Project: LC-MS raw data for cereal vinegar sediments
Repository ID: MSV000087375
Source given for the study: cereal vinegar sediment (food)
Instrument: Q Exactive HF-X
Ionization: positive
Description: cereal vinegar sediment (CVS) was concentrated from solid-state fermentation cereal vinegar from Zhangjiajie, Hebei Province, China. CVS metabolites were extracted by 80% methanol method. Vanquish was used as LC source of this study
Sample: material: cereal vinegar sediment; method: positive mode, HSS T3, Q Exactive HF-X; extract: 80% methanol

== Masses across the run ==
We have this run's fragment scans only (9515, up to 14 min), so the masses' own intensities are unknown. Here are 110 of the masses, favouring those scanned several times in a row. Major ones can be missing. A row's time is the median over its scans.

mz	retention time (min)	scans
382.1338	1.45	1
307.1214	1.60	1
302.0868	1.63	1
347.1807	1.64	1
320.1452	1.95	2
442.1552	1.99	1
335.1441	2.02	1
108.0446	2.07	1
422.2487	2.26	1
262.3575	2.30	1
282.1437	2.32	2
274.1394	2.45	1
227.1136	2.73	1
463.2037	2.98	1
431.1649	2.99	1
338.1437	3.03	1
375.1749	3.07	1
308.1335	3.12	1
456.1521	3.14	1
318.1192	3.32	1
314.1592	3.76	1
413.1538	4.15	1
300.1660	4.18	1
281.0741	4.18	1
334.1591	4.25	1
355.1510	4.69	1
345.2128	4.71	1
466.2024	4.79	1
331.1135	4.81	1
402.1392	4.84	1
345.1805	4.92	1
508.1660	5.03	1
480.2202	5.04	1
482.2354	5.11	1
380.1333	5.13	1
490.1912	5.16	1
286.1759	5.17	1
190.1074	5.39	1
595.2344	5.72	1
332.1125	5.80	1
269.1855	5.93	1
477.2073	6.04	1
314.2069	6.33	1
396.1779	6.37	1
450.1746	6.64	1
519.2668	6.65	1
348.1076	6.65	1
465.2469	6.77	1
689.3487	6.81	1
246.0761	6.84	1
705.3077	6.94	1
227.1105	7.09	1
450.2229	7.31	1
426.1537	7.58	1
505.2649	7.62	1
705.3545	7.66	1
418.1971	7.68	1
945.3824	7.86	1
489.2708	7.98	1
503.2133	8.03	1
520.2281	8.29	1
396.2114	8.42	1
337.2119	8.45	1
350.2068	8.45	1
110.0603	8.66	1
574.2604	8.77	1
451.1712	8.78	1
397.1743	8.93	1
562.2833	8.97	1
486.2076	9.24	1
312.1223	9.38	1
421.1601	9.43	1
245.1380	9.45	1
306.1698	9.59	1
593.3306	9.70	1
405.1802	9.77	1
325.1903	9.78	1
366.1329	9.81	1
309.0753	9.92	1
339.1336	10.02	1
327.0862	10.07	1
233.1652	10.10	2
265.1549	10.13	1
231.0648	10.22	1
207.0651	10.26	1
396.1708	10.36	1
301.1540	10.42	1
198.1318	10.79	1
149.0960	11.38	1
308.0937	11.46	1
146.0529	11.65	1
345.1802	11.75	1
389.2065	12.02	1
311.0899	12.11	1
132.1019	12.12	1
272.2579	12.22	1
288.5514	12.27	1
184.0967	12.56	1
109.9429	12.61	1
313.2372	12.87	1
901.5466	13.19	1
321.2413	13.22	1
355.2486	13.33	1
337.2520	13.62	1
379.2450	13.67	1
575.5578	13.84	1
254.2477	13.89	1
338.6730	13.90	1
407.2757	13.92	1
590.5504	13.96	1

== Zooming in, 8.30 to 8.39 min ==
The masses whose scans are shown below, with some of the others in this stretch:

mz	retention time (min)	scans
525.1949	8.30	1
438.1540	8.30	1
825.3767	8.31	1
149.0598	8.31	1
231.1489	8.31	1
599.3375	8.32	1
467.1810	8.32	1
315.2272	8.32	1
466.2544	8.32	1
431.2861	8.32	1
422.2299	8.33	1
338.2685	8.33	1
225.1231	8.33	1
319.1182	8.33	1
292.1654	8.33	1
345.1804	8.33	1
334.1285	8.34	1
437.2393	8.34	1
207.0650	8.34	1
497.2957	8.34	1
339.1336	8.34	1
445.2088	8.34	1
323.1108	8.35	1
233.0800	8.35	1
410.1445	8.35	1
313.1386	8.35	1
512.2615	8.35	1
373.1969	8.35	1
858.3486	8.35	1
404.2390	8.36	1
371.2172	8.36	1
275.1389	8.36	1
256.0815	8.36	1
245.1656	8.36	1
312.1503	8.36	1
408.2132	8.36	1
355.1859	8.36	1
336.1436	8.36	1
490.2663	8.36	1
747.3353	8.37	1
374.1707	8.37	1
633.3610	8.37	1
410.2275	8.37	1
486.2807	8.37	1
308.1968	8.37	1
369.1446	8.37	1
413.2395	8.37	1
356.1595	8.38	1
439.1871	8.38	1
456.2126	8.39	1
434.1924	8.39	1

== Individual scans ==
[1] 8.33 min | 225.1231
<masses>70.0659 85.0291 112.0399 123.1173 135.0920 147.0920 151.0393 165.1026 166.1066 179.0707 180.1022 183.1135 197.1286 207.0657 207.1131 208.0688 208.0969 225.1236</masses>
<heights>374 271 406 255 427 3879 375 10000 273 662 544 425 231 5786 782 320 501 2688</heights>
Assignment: Likely formula C11H16N2O3 ([M+H]+, ion C11H17N2O3+).
Peaks:
  112.0399 C5H6NO2+ loss of C6H11NO
  135.0920 C8H11N2+ loss of C3H6O3
  147.0920 C9H11N2+ loss of C2H6O3
  165.1026 C9H13N2O+ loss of C2H4O2
  179.0707 C10H11O3+ loss of CH6N2
  180.1022 C10H14NO2+ loss of CH3NO
  183.1135 C9H15N2O2+ loss of C2H2O
  207.1131 C11H15N2O2+ loss of H2O
  208.0969 C11H14NO3+ loss of NH3
  225.1236 C11H17N2O3+ (precursor)

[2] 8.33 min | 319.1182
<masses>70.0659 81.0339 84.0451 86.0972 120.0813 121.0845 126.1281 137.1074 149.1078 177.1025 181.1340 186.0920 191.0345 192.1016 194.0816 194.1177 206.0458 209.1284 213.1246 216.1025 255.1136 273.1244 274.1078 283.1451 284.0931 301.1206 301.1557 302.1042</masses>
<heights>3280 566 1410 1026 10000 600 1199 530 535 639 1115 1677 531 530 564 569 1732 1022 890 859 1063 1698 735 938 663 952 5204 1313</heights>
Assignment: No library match. No confident formula. By mass alone: 149.1078 C9H13N2+, 137.1074 C8H13N2+, 126.1281 C8H16N+, 120.0813 C8H10N+, 86.0972 C5H12N+, 84.0451 C4H6NO+, 81.0339 C5H5O+, 70.0659 C4H8N+. Possible markers: 120.0813 (phenylalanine immonium), 70.0659 (proline immonium).

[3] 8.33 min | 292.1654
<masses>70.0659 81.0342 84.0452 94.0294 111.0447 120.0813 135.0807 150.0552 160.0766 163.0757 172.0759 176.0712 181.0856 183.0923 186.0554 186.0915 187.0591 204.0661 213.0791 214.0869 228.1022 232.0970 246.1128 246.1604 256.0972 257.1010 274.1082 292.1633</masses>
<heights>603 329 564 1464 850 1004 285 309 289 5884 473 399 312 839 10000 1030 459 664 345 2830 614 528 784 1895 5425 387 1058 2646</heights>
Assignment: Tentative composition C15H22N3O3+.

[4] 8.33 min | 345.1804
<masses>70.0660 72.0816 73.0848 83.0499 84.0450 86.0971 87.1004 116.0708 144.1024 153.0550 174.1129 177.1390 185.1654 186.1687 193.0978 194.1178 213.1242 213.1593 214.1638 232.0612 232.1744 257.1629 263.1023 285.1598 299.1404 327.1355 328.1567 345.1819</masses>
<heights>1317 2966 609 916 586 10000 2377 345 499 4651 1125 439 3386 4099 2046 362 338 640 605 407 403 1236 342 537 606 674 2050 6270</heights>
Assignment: Likely formula C19H24N2O4 ([M+H]+, ion C19H25N2O4+).
Peaks:
  70.0660 C4H8N+
  72.0816 C4H10N+
  83.0499 C5H7O+
  84.0450 C4H6NO+
  86.0971 C5H12N+
  144.1024 C7H14NO2+
  153.0550 C8H9O3+ loss of C11H16N2O
  174.1129 C8H16NO3+ loss of C11H9NO
  177.1390 C11H17N2+ loss of C8H8O4
  193.0978 C10H13N2O2+ loss of C9H12O2
  232.0612 C12H10NO4+ loss of C7H15N
  299.1404 C17H19N2O3+ loss of C2H6O
  328.1567 C19H22NO4+ loss of NH3
  345.1819 C19H25N2O4+ (precursor)

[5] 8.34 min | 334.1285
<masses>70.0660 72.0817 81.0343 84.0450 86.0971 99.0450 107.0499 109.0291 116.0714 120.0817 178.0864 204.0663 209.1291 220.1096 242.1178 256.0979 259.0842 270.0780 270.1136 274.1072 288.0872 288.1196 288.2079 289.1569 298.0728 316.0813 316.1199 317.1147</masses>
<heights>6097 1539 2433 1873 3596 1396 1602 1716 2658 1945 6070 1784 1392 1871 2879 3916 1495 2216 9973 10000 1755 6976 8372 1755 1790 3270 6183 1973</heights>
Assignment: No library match. No confident formula. Mass differences fit H2O to 316.1199, C2H6O to 288.0872, CH2O2 + H2O to 270.1136. By mass alone: 120.0817 C8H10N+, 116.0714 C5H10NO2+, 109.0291 C6H5O2+, 107.0499 C7H7O+, 99.0450 C5H7O2+, 86.0971 C5H12N+, 84.0450 C4H6NO+, 81.0343 C5H5O+, 70.0660 C4H8N+. Possible markers: 120.0817 (phenylalanine immonium), 86.0971 (leucine or isoleucine immonium), 84.0450 (glutamate or glutamine fragment).

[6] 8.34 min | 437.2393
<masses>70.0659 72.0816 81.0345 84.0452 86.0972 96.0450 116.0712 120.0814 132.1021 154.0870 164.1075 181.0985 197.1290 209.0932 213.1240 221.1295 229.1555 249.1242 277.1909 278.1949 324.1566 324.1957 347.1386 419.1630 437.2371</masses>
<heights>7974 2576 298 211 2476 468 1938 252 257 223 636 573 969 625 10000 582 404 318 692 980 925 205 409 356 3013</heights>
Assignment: Likely formula C21H32N4O6 ([M+H]+, ion C21H33N4O6+). Likely class: Polypeptides.
Peaks:
  70.0659 C4H8N+
  72.0816 C4H10N+
  86.0972 C5H12N+
  96.0450 C5H6NO+
  116.0712 C5H10NO2+
  164.1075 C10H14NO+
  181.0985 C9H13N2O2+
  197.1290 C10H17N2O2+
  209.0932 C10H13N2O3+
  213.1240 C10H17N2O3+
  221.1295 C12H17N2O2+
  229.1555 C11H21N2O3+
  324.1566 C15H22N3O5+ loss of C6H11NO
  437.2371 C21H33N4O6+ (precursor)

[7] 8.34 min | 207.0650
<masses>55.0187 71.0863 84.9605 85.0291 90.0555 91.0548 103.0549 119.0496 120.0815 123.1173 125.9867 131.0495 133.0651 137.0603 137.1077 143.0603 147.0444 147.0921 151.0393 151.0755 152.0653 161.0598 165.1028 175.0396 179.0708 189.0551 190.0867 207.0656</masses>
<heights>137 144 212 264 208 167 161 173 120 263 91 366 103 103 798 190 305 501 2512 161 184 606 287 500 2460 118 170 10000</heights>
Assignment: Ion formula C11H11O4+; adduct and structure open.
Structure candidates for C11H12O5 [M+H-H2O]+, most likely first:
  0.14 4-(4-hydroxy-3-methoxyphenyl)-4-oxobutanoic acid, COc1cc(C(=O)CCC(=O)O)ccc1O
  0.86 none of these
Peaks:
  55.0187 C3H3O+ loss of C8H8O3
  85.0291 C4H5O2+ loss of C7H6O2
  91.0548 C7H7+ loss of C4H4O4
  103.0549 C8H7+ loss of C3H4O4
  119.0496 C8H7O+ loss of C3H4O3
  131.0495 C9H7O+ loss of C2H4O3
  133.0651 C9H9O+ loss of C2H2O3
  137.0603 C8H9O2+ loss of C3H2O2
  147.0444 C9H7O2+ loss of C2H4O2
  151.0393 C8H7O3+ loss of C3H4O
  151.0755 C9H11O2+ loss of C2O2
  161.0598 C10H9O2+ loss of CH2O2
  175.0396 C10H7O3+ loss of CH4O
  179.0708 C10H11O3+ loss of CO
  189.0551 C11H9O3+ loss of H2O
  207.0656 C11H11O4+ (precursor)

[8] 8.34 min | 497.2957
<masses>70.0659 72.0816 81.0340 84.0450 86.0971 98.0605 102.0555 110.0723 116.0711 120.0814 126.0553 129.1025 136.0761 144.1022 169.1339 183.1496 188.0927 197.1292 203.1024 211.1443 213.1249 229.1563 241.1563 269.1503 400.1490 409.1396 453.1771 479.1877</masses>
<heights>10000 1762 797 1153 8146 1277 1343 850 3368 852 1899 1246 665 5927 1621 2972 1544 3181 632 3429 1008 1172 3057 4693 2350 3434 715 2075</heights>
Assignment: Tentative composition C24H41N4O7+.
Peaks:
  70.0659 C4H8N+
  72.0816 C4H10N+
  81.0340 C5H5O+
  84.0450 C4H6NO+
  86.0971 C5H12N+
  98.0605 C5H8NO+
  102.0555 C4H8NO2+
  110.0723 C5H8N3+
  116.0711 C5H10NO2+
  120.0814 C8H10N+
  126.0553 C6H8NO2+
  129.1025 C6H13N2O+
  136.0761 C8H10NO+
  144.1022 C7H14NO2+
  169.1339 C9H17N2O+
  183.1496 C10H19N2O+
  188.0927 C8H14NO4+
  197.1292 C10H17N2O2+
  211.1443 C11H19N2O2+
  213.1249 C10H17N2O3+
  229.1563 C11H21N2O3+
  241.1563 C12H21N2O3+
  269.1503 C13H21N2O4+

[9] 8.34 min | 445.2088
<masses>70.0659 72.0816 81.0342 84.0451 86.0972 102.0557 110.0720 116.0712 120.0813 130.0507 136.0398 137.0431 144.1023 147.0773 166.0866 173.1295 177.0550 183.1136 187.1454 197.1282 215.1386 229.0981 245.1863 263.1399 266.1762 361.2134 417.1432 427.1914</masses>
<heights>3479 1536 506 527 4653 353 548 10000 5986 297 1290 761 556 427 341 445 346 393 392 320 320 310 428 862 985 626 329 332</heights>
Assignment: Likely formula C22H28N4O6 ([M+H]+, ion C22H29N4O6+).
Peaks:
  70.0659 C4H8N+
  72.0816 C4H10N+
  81.0342 C5H5O+
  84.0451 C4H6NO+
  86.0972 C5H12N+
  110.0720 C5H8N3+
  116.0712 C5H10NO2+
  120.0813 C8H10N+
  136.0398 C7H6NO2+
  144.1023 C7H14NO2+
  147.0773 C5H11N2O3+
  173.1295 C8H17N2O2+
  263.1399 C14H19N2O3+ loss of C8H10N2O3
  266.1762 C15H24NO3+ loss of C7H5N3O3
  361.2134 C20H29N2O4+ loss of C2N2O2

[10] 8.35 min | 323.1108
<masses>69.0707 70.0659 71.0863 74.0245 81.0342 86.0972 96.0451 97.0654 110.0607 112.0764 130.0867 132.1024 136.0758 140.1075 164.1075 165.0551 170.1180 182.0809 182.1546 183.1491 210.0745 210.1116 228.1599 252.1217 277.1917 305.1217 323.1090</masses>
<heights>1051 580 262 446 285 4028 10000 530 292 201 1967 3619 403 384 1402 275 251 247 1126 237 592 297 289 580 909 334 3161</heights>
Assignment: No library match. No confident formula. By mass alone: 164.1075 C10H14NO+, 132.1024 C6H14NO2+, 130.0867 C6H12NO2+, 97.0654 C6H9O+, 96.0451 C5H6NO+, 86.0972 C5H12N+, 70.0659 C4H8N+, 69.0707 C5H9+. Possible markers: 86.0972 (leucine or isoleucine immonium).

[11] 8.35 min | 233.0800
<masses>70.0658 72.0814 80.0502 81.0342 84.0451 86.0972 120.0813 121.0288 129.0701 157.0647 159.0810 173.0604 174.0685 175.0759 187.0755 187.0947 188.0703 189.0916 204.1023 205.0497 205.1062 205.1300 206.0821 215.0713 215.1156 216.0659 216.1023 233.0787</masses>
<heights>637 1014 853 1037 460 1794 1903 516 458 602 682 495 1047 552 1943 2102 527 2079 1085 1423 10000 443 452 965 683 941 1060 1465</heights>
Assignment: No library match. No confident formula. Mass differences fit C2H4 to 205.0497, CO2 to 189.0916, CH2O2 to 187.0755. By mass alone: 86.0972 C5H12N+, 81.0342 C5H5O+, 80.0502 C5H6N+, 72.0814 C4H10N+, 70.0658 C4H8N+. Possible markers: 86.0972 (leucine or isoleucine immonium).

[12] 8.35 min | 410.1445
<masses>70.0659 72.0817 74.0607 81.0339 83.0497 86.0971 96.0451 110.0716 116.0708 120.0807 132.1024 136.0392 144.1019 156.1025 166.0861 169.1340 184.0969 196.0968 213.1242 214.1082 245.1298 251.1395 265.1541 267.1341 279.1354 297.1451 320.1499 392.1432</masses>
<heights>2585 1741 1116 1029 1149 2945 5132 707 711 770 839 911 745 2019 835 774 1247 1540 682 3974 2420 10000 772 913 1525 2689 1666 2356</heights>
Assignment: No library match. No confident formula. By mass alone: 169.1340 C9H17N2O+, 156.1025 C8H14NO2+, 132.1024 C6H14NO2+, 116.0708 C5H10NO2+, 110.0716 C5H8N3+, 96.0451 C5H6NO+, 86.0971 C5H12N+, 83.0497 C5H7O+, 81.0339 C5H5O+, 74.0607 C3H8NO+, 70.0659 C4H8N+. Possible markers: 86.0971 (leucine or isoleucine immonium), 70.0659 (proline immonium).

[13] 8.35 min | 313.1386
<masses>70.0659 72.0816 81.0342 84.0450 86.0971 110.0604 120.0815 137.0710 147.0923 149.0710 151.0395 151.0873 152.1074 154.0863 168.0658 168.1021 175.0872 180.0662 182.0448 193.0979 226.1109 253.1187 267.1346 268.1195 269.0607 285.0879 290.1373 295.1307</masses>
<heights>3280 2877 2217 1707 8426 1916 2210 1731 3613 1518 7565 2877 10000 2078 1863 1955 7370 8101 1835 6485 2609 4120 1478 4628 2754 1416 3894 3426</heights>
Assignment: Tentative composition C14H21N2O6+.
Peaks:
  70.0659 C4H8N+
  72.0816 C4H10N+
  81.0342 C5H5O+
  84.0450 C4H6NO+
  86.0971 C5H12N+
  110.0604 C6H8NO+
  120.0815 C8H10N+ loss of C6H11NO6
  137.0710 C7H9N2O+ loss of C7H12O5
  147.0923 C9H11N2+ loss of C5H10O6
  149.0710 C8H9N2O+ loss of C6H12O5
  151.0395 C8H7O3+ loss of C6H14N2O3
  151.0873 C8H11N2O+ loss of C6H10O5
  152.1074 C9H14NO+ loss of C5H7NO5
  154.0863 C8H12NO2+ loss of C6H9NO4
  168.0658 C8H10NO3+ loss of C6H11NO3
  168.1021 C9H14NO2+ loss of C5H7NO4
  175.0872 C10H11N2O+ loss of C4H10O5
  180.0662 C9H10NO3+ loss of C5H11NO3
  182.0448 C8H8NO4+ loss of C6H13NO2
  193.0979 C10H13N2O2+ loss of C4H8O4
  253.1187 C12H17N2O4+ loss of C2H4O2
  267.1346 C13H19N2O4+ loss of CH2O2
  268.1195 C13H18NO5+ loss of CH3NO
  295.1307 C14H19N2O5+ loss of H2O

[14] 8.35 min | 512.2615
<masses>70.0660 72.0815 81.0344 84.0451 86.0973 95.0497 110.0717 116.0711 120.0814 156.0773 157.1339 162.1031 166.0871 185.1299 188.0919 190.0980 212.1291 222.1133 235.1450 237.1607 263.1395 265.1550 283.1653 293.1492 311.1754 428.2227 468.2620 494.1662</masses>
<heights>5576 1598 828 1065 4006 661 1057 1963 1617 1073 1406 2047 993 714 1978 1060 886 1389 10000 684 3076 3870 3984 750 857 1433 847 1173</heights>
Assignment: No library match. No confident formula. By mass alone: 166.0871 C9H12NO2+, 162.1031 C9H12N3+, 157.1339 C8H17N2O+, 156.0773 C6H10N3O2+, 120.0814 C8H10N+, 116.0711 C5H10NO2+, 110.0717 C5H8N3+, 95.0497 C6H7O+, 86.0973 C5H12N+, 84.0451 C4H6NO+, 81.0344 C5H5O+, 72.0815 C4H10N+, 70.0660 C4H8N+. Possible markers: 120.0814 (phenylalanine immonium), 86.0973 (leucine or isoleucine immonium), 70.0660 (proline immonium).

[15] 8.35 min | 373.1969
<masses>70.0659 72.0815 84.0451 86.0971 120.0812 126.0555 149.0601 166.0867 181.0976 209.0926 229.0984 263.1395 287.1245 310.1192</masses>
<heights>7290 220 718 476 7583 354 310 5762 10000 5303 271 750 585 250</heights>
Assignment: Tentative composition C17H29N2O7+.
Peaks:
  70.0659 C4H8N+
  84.0451 C4H6NO+
  86.0971 C5H12N+
  120.0812 C8H10N+
  166.0867 C9H12NO2+
  181.0976 C9H13N2O2+ loss of C8H16O5
  209.0926 C10H13N2O3+ loss of C7H16O4
  263.1395 C14H19N2O3+
  287.1245 C12H19N2O6+ loss of C5H10O

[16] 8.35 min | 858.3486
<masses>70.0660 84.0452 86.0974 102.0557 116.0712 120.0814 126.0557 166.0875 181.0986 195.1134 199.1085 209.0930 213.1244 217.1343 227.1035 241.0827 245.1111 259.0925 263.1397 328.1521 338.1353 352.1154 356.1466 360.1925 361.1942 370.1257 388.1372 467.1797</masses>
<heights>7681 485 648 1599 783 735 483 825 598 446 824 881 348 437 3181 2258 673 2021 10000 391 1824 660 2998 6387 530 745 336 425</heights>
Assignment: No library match. No confident formula. By mass alone: 166.0875 C9H12NO2+, 120.0814 C8H10N+, 116.0712 C5H10NO2+, 102.0557 C4H8NO2+, 86.0974 C5H12N+, 70.0660 C4H8N+. Possible markers: 70.0660 (proline immonium).

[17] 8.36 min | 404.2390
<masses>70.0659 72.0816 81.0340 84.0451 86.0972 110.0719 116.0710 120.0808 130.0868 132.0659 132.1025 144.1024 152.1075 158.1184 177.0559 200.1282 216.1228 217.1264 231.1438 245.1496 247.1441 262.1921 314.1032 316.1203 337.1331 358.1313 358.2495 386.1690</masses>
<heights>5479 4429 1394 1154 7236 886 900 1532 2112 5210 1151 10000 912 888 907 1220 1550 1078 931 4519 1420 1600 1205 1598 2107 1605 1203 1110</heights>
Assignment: Likely formula C18H33N3O7 ([M+H]+, ion C18H34N3O7+).
Peaks:
  70.0659 C4H8N+
  72.0816 C4H10N+
  81.0340 C5H5O+
  84.0451 C4H6NO+
  86.0972 C5H12N+
  110.0719 C5H8N3+
  116.0710 C5H10NO2+
  120.0808 C8H10N+
  130.0868 C6H12NO2+
  132.0659 C5H10NO3+
  132.1025 C6H14NO2+
  144.1024 C7H14NO2+
  152.1075 C9H14NO+
  158.1184 C8H16NO2+
  177.0559 C10H9O3+
  200.1282 C10H18NO3+
  262.1921 C15H24N3O+

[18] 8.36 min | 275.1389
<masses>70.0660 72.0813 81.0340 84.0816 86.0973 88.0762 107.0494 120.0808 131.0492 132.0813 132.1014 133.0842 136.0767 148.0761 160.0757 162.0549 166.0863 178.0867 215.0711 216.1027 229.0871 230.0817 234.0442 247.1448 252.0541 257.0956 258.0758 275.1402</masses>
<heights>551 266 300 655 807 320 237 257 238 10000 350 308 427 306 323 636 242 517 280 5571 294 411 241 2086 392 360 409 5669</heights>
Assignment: Ion formula C15H19N2O3+; adduct and structure open.
Peaks:
  70.0660 C4H8N+
  84.0816 C5H10N+ loss of C10H9NO3
  86.0973 C5H12N+ loss of C10H7NO3
  132.0813 C9H10N+ loss of C6H9NO3
  136.0767 C8H10NO+ loss of C7H9NO2
  162.0549 C9H8NO2+ loss of C6H11NO
  178.0867 C10H12NO2+ loss of C5H7NO
  216.1027 C13H14NO2+ loss of C2H5NO
  230.0817 C13H12NO3+ loss of C2H7N
  247.1448 C14H19N2O2+ loss of CO
  275.1402 C15H19N2O3+ (precursor)

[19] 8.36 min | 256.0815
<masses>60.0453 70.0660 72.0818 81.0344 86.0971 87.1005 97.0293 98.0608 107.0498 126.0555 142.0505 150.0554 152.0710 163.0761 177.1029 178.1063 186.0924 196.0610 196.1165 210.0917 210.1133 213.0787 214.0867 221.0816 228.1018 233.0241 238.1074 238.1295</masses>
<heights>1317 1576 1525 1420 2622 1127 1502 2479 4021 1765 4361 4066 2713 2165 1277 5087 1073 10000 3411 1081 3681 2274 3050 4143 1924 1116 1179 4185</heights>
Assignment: Likely formula C11H13NO6 ([M+H]+, ion C11H14NO6+).
Peaks:
  60.0453 C2H6NO+ loss of C9H8O5
  70.0660 C4H8N+ loss of C7H6O6
  72.0818 C4H10N+ loss of C7H4O6
  81.0344 C5H5O+ loss of C6H9NO5
  97.0293 C5H5O2+ loss of C6H9NO4
  98.0608 C5H8NO+ loss of C6H6O5
  107.0498 C7H7O+ loss of C4H7NO5
  126.0555 C6H8NO2+ loss of C5H6O4
  142.0505 C6H8NO3+ loss of C5H6O3
  150.0554 C8H8NO2+ loss of C3H6O4
  152.0710 C8H10NO2+ loss of C3H4O4
  163.0761 C10H11O2+ loss of CH3NO4
  196.0610 C9H10NO4+ loss of C2H4O2

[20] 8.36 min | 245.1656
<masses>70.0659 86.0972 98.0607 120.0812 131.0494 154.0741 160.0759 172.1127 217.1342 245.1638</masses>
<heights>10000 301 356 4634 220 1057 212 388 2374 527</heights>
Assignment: Likely formula C15H20N2O ([M+H]+, ion C15H21N2O+).
Peaks:
  70.0659 C4H8N+ loss of C11H13NO
  120.0812 C8H10N+ loss of C7H11NO
  217.1342 C13H17N2O+ loss of C2H4
  245.1638 C15H21N2O+ (precursor)

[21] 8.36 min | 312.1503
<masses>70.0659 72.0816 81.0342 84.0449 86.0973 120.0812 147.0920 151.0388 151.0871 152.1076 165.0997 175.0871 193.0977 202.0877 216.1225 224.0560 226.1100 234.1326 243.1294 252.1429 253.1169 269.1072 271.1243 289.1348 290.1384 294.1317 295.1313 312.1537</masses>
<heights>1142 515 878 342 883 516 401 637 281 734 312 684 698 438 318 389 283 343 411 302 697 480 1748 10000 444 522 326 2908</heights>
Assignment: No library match. No confident formula. By mass alone: 120.0812 C8H10N+, 86.0973 C5H12N+, 81.0342 C5H5O+, 72.0816 C4H10N+, 70.0659 C4H8N+.

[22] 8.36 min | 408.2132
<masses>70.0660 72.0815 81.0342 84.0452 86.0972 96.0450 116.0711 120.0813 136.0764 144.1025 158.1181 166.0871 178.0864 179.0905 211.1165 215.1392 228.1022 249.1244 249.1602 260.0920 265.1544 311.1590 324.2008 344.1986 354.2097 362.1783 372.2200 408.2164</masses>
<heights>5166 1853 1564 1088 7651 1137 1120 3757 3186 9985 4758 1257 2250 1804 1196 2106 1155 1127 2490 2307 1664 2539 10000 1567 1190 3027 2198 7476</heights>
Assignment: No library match. No confident formula. Mass differences fit CH2O2 + H2O to 344.1986. By mass alone: 166.0871 C9H12NO2+, 158.1181 C8H16NO2+, 144.1025 C7H14NO2+, 136.0764 C8H10NO+, 120.0813 C8H10N+, 116.0711 C5H10NO2+, 96.0450 C5H6NO+, 86.0972 C5H12N+, 84.0452 C4H6NO+, 81.0342 C5H5O+, 72.0815 C4H10N+, 70.0660 C4H8N+. Possible markers: 136.0764 (tyrosine immonium), 120.0813 (phenylalanine immonium), 86.0972 (leucine or isoleucine immonium).

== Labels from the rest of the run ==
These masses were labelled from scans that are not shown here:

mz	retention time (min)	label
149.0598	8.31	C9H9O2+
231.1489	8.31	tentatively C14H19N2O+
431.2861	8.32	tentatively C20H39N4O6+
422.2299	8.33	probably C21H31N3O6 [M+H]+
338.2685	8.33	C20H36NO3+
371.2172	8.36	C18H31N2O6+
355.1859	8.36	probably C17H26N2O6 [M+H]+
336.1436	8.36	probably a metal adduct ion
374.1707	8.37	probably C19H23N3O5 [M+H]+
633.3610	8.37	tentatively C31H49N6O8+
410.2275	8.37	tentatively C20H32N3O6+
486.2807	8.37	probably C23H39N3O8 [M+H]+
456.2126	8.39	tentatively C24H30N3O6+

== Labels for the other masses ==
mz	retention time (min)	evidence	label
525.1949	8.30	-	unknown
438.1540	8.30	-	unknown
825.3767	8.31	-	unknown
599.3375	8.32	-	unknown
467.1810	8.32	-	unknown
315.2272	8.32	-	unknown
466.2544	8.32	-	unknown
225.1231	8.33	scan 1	probably C11H16N2O3 [M+H]+
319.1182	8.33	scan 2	unknown
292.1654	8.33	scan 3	tentatively C15H22N3O3+
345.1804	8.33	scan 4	probably C19H24N2O4 [M+H]+
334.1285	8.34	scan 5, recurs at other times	unknown (perhaps background, or a peak's tail)
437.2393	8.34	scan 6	probably C21H32N4O6 [M+H]+
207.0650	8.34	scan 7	C11H11O4+
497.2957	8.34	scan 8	tentatively C24H41N4O7+
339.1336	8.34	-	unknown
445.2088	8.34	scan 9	probably C22H28N4O6 [M+H]+
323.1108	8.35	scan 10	unknown
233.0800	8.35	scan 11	unknown
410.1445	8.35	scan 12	unknown
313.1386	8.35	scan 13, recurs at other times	tentatively C14H21N2O6+ (perhaps background, or a peak's tail)
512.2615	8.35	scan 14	unknown
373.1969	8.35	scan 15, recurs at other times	tentatively C17H29N2O7+ (perhaps background, or a peak's tail)
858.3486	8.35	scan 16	unknown
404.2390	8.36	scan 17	probably C18H33N3O7 [M+H]+
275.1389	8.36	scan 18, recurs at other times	C15H19N2O3+ (perhaps background, or a peak's tail)
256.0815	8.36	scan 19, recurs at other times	probably C11H13NO6 [M+H]+ (perhaps background, or a peak's tail)
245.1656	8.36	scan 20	probably C15H20N2O [M+H]+
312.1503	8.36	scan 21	unknown
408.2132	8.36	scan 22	unknown
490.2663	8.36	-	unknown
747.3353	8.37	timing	probably [2M+H]+ of the molecule that gives 374.1707 (C19H23N3O5)
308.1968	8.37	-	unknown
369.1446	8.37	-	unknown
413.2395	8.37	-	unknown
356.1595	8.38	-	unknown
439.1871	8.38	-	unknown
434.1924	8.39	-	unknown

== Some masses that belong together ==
- At 8.37 min, 2 masses probably come from one molecule, C19H23N3O5: 374.1707 [M+H]+ and 747.3353 [2M+H]+.